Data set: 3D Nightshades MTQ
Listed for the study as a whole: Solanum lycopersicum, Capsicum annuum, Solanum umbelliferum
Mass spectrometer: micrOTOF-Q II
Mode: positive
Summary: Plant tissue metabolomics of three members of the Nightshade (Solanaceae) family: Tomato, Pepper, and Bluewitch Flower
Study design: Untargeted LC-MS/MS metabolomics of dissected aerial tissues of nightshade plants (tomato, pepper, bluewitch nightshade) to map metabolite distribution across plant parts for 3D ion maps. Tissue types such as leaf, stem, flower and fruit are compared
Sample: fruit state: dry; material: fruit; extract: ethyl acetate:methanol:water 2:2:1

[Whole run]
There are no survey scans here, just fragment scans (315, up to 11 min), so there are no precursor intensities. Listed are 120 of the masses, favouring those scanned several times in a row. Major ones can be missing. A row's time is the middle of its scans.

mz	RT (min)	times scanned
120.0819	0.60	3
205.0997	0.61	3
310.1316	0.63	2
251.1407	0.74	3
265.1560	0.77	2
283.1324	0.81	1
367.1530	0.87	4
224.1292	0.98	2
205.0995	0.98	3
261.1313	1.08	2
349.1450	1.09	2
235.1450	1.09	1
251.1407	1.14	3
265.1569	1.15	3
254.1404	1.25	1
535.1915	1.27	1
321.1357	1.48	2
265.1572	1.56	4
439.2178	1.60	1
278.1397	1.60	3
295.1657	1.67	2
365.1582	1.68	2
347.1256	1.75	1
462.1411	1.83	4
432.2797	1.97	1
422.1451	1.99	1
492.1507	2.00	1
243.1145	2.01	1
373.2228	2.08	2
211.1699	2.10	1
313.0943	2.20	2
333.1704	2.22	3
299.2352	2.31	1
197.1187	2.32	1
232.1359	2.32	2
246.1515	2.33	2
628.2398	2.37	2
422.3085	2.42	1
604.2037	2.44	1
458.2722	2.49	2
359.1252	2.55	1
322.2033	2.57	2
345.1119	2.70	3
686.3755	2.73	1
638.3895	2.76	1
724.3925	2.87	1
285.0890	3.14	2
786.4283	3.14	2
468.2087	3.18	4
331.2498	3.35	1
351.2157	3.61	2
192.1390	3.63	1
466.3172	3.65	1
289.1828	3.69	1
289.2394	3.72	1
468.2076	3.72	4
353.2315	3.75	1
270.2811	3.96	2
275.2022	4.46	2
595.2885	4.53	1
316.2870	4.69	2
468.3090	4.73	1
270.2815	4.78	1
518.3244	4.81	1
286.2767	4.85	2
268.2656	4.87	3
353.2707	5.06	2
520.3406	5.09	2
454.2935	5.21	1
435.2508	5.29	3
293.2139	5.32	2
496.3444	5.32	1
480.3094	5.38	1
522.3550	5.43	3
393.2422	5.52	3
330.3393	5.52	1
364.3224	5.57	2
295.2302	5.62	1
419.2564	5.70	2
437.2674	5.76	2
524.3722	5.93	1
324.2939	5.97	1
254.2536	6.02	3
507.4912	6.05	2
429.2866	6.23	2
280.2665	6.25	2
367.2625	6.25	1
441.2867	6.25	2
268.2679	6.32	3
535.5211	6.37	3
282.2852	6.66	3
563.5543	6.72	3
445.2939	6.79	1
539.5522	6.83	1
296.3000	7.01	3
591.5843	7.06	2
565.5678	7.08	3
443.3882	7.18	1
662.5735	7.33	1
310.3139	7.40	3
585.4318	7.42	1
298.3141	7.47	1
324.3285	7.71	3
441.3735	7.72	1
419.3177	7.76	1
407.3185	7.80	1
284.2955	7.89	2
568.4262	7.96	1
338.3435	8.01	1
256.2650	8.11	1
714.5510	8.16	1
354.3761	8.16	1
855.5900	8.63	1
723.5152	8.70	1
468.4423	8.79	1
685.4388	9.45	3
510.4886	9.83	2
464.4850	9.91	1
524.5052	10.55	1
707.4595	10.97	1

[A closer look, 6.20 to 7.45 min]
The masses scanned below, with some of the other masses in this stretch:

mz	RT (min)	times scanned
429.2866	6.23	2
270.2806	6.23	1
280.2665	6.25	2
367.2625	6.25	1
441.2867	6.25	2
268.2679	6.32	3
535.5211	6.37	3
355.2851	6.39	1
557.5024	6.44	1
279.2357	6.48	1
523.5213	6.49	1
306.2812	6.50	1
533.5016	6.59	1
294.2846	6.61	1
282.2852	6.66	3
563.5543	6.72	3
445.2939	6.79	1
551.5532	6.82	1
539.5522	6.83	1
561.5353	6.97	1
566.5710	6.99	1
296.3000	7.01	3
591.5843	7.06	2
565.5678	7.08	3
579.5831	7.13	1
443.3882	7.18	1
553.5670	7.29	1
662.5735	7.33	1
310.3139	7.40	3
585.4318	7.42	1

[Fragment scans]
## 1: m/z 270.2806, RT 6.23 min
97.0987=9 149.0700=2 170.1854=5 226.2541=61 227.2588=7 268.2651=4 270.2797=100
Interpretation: Ion formula probably C17H36NO+. Confidence 0.71.
Peak formulas, by exact mass:
- 226.2541: C15H32N+ (C2H4O lost)
- 270.2797: C17H36NO+ precursor

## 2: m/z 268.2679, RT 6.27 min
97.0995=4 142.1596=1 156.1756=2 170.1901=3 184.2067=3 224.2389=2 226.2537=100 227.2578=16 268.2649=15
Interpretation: Ion C17H34NO+, likely [M+H]+ of C17H33NO; structure open. Confidence 0.72.
Peak formulas, by exact mass:
- 97.0995: C7H13+
- 226.2537: C15H32N+ (C2H2O lost)
- 268.2649: C17H34NO+ precursor

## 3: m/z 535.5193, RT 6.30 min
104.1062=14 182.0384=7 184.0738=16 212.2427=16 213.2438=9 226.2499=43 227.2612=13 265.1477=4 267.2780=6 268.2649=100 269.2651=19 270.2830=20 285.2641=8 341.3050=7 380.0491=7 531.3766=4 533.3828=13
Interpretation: Composition C34H67N2O2+; not identified further. Confidence 0.96.
Peak formulas, by exact mass:
- 104.1062: C5H14NO+
- 226.2499: C15H32N+
- 267.2780: C17H35N2+
- 268.2649: C17H34NO+

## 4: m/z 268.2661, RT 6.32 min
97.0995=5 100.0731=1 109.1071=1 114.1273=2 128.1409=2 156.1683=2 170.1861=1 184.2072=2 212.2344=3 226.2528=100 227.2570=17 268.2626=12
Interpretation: Composition C17H34NO+; not identified further. Confidence 0.98.
Possible structures for C17H33NO [M+H]+ (probability):
- 0.10 CCCCC=CCCCCCCCCCNC(C)=O (in silico)
- 0.90 none of these
Peak formulas, by exact mass:
- 97.0995: C7H13+
- 226.2528: C15H32N+ (C2H2O lost)
- 268.2626: C17H34NO+ precursor

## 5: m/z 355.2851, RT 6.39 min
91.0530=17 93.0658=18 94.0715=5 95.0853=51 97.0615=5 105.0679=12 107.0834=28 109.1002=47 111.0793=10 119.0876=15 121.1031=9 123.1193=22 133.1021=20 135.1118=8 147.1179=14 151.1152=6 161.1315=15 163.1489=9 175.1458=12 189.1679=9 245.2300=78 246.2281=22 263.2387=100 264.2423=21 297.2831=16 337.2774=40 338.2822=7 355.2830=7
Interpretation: Ion C21H39O4+, likely [M+H]+ of C21H38O4; structure open. Confidence 0.93. Class: Fatty Acyls.
Peak formulas, by exact mass:
- 91.0530: C7H7+
- 95.0853: C7H11+
- 105.0679: C8H9+
- 107.0834: C8H11+
- 109.1002: C8H13+
- 111.0793: C7H11O+
- 133.1021: C10H13+
- 147.1179: C11H15+
- 161.1315: C12H17+
- 163.1489: C12H19+
- 175.1458: C13H19+
- 263.2387: C18H31O+ (C3H8O3 lost)
- 355.2830: C21H39O4+ precursor

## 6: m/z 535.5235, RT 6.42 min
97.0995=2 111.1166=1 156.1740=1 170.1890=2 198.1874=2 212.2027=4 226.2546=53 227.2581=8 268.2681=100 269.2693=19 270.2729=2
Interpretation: Composition C34H67N2O2+; not identified further. Much of the strong signal is not assigned to this ion.

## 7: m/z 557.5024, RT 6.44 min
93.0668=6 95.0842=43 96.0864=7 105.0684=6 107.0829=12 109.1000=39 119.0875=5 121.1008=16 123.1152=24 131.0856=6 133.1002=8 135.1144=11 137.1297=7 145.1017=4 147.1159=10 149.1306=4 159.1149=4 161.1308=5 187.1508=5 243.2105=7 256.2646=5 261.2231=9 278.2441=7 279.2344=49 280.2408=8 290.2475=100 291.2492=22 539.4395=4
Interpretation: Composition C34H66N2NaO2+; not identified further. This ion alone may not settle the call. Confidence 0.92.
Peak formulas, by exact mass:
- 121.1008: C9H13+
- 131.0856: C10H11+
- 145.1017: C11H13+
- 256.2646: C16H34NO+
- 261.2231: C18H29O+
- 279.2344: C18H31O2+

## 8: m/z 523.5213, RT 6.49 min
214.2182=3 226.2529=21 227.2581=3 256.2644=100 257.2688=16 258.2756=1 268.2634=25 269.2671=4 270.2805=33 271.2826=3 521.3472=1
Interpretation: [M+H]+ of C33H66N2O2; a weak lead is N-[(hexadecanoylamino)methyl]hexadecanamide, CCCCCCCCCCCCCCCC(=O)NCNC(=O)CCCCCCCCCCCCCCC or something close to it. Confidence 0.58.
Peak formulas, by exact mass:
- 226.2529: C15H32N+
- 256.2644: C16H34NO+
- 268.2634: C17H34NO+
- 270.2805: C17H36NO+

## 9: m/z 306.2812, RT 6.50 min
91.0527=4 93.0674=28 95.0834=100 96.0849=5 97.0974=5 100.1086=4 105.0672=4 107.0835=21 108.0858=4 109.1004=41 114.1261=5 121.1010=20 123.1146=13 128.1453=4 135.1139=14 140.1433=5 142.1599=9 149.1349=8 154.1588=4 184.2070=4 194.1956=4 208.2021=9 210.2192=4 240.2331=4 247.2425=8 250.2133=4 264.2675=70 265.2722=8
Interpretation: Ion formula probably C20H36NO+. Confidence 0.54.
Peak formulas, by exact mass:
- 95.0834: C7H11+
- 107.0835: C8H11+
- 109.1004: C8H13+
- 114.1261: C7H16N+
- 121.1010: C9H13+
- 140.1433: C9H18N+
- 142.1599: C9H20N+
- 154.1588: C10H20N+
- 247.2425: C18H31+ (C2H5NO lost)
- 264.2675: C18H34N+ (C2H2O lost)

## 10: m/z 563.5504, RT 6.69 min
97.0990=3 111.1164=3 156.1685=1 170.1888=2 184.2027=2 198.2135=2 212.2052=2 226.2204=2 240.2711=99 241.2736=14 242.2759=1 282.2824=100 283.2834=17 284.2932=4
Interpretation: Composition C36H71N2O2+; not identified further. Much of the strong signal is not assigned to this ion.

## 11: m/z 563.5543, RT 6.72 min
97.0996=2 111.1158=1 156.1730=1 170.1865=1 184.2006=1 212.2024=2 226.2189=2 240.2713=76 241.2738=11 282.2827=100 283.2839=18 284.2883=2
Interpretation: Composition C36H71N2O2+; not identified further. Much of the strong signal is not assigned to this ion.

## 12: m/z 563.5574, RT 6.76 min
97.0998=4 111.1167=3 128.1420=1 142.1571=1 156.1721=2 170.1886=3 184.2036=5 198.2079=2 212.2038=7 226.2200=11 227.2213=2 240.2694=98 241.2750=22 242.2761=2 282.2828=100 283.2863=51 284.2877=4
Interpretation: Composition C36H71N2O2+; not identified further. Confidence 0.98.
Peak formulas, by exact mass:
- 97.0998: C7H13+
- 184.2036: C12H26N+
- 240.2694: C16H34N+

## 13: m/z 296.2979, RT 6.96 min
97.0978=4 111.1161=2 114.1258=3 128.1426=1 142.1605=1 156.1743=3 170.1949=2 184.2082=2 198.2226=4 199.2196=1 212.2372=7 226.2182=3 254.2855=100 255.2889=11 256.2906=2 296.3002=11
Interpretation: Ion C19H38NO+, likely [M+H]+ of C19H37NO; structure open. Confidence 0.73.
Possible structures for C19H37NO [M+H]+ (probability):
- 0.19 CCCCCCCCC=CCCCCCCCNC(C)=O (in silico)
- 0.81 none of these
Peak formulas, by exact mass:
- 198.2226: C13H28N+ (C6H10O lost)
- 212.2372: C14H30N+ (C5H8O lost)
- 254.2855: C17H36N+ (C2H2O lost)

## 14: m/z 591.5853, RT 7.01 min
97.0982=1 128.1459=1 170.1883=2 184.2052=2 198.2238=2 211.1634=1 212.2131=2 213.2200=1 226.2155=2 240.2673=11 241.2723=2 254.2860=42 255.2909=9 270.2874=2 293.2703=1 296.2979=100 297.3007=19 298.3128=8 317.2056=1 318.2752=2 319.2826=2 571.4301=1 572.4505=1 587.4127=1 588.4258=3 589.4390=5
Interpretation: Ion formula probably C38H75N2O2+. This ion alone may not settle the call. Much of the strong signal is not assigned to this ion.

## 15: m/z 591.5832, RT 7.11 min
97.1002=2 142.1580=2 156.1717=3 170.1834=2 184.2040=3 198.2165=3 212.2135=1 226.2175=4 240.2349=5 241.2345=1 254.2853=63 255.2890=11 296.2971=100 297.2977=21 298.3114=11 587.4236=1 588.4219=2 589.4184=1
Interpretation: Ion formula probably C38H75N2O2+. This ion alone may not settle the call. Confidence 0.69.
Peak formulas, by exact mass:
- 254.2853: C17H36N+
- 296.2971: C19H38NO+
- 298.3114: C19H40NO+

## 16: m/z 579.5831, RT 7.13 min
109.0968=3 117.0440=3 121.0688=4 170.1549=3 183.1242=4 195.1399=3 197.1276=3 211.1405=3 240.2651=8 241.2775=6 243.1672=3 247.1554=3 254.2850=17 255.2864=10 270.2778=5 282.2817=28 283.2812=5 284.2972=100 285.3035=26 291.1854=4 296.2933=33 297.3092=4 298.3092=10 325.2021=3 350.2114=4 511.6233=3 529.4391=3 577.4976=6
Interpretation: Ion formula probably C37H75N2O2+. Confidence 0.59.
Possible structures for C37H74N2O2 [M+H]+ (probability):
- 0.40 N-[(octadecanoylamino)methyl]octadecanamide, CCCCCCCCCCCCCCCCCC(=O)NCNC(=O)CCCCCCCCCCCCCCCCC
- 0.60 none of these
Peak formulas, by exact mass:
- 254.2850: C17H36N+
- 270.2778: C17H36NO+
- 282.2817: C18H36NO+
- 284.2972: C18H38NO+
- 296.2933: C19H38NO+
- 298.3092: C19H40NO+

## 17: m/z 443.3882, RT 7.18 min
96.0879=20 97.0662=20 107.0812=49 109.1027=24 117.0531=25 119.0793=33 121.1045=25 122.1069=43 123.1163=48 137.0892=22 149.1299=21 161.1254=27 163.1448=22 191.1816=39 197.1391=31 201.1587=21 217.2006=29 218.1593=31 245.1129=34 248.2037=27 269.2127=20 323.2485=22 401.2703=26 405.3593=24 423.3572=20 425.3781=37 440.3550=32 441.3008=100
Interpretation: Ion formula probably C30H51O2+. Much of the strong signal is not assigned to this ion.

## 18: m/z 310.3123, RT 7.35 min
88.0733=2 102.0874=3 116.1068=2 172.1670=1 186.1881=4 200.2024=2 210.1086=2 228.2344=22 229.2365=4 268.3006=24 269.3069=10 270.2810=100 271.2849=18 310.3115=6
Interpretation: Ion formula probably C20H40NO+. This scan alone may not settle the call. Confidence 0.76.
Peak formulas, by exact mass:
- 228.2344: C14H30NO+ (C6H10 lost)
- 268.3006: C18H38N+ (C2H2O lost)
- 270.2810: C17H36NO+ (C3H4 lost)
- 310.3115: C20H40NO+ precursor

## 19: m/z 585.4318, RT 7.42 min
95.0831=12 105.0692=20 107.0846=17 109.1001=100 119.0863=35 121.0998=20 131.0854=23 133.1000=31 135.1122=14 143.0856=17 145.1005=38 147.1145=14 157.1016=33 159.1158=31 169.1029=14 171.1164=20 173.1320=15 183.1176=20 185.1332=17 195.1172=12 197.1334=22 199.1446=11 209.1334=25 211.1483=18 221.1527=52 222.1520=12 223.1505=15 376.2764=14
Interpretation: Ion C40H57O3+, likely [M+H]+ of C40H56O3; structure open. Confidence 0.80. Class: Prenol lipids.
Possible structures for C40H56O3 [M+H]+ (probability):
- 0.24 Antheraxanthin, CC(C=CC=C(C)C=CC1=C(C)CC(O)CC1(C)C)=CC=CC=C(C)C=CC=C(C)C=CC12OC1(C)CC(O)CC2(C)C
- 0.21 capsanthin, CC(C=CC=C(C)C=CC(=O)C1(C)CC(O)CC1(C)C)=CC=CC=C(C)C=CC=C(C)C=CC1=C(C)CC(O)CC1(C)C
- 0.04 CC(=O)CCCC(C)(C)C(=O)C=CC(C)=CC=CC(C)=CC=CC=C(C)C=CC=C(C)C=CC12OC1(C)CCCC2(C)C
- 0.51 none of these
Peak formulas, by exact mass:
- 105.0692: C8H9+
- 107.0846: C8H11+
- 109.1001: C8H13+
- 119.0863: C9H11+
- 121.0998: C9H13+
- 131.0854: C10H11+
- 133.1000: C10H13+
- 143.0856: C11H11+
- 145.1005: C11H13+
- 157.1016: C12H13+
- 159.1158: C12H15+
- 169.1029: C13H13+
- 171.1164: C13H15+
- 173.1320: C13H17+
- 183.1176: C14H15+
- 185.1332: C14H17+
- 195.1172: C15H15+
- 197.1334: C15H17+
- 209.1334: C16H17+
- 211.1483: C16H19+
- 221.1527: C14H21O2+

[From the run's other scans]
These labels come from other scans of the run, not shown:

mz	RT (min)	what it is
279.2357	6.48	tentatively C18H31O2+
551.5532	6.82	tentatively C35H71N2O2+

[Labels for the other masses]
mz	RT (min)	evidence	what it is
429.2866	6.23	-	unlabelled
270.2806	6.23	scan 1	tentatively C17H36NO+
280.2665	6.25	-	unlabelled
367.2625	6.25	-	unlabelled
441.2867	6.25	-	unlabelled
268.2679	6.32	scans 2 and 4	probably C17H33NO [M+H]+
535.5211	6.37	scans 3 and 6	C34H67N2O2+
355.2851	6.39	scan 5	probably C21H38O4 [M+H]+
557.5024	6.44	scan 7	probably C34H66N2NaO2+
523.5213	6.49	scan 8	tentatively N-[(hexadecanoylamino)methyl]hexadecanamide or an isomer, C33H66N2O2 [M+H]+, usually a lab contaminant
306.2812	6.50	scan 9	tentatively C20H36NO+
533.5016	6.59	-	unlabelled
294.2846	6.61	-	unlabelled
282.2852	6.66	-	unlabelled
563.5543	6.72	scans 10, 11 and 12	probably C36H71N2O2+ (the spectrum may be mixed)
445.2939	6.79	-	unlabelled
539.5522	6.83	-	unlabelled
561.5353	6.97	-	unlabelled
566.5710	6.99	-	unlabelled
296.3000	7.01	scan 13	probably C19H37NO [M+H]+
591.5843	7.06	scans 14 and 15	tentatively C38H75N2O2+ (the spectrum may be mixed)
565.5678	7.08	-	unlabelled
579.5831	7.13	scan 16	tentatively C37H75N2O2+
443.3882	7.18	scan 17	tentatively C30H51O2+ (the spectrum may be mixed)
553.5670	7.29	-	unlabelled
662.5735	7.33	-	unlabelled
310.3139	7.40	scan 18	tentatively C20H40NO+
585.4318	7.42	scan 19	probably C40H56O3 [M+H]+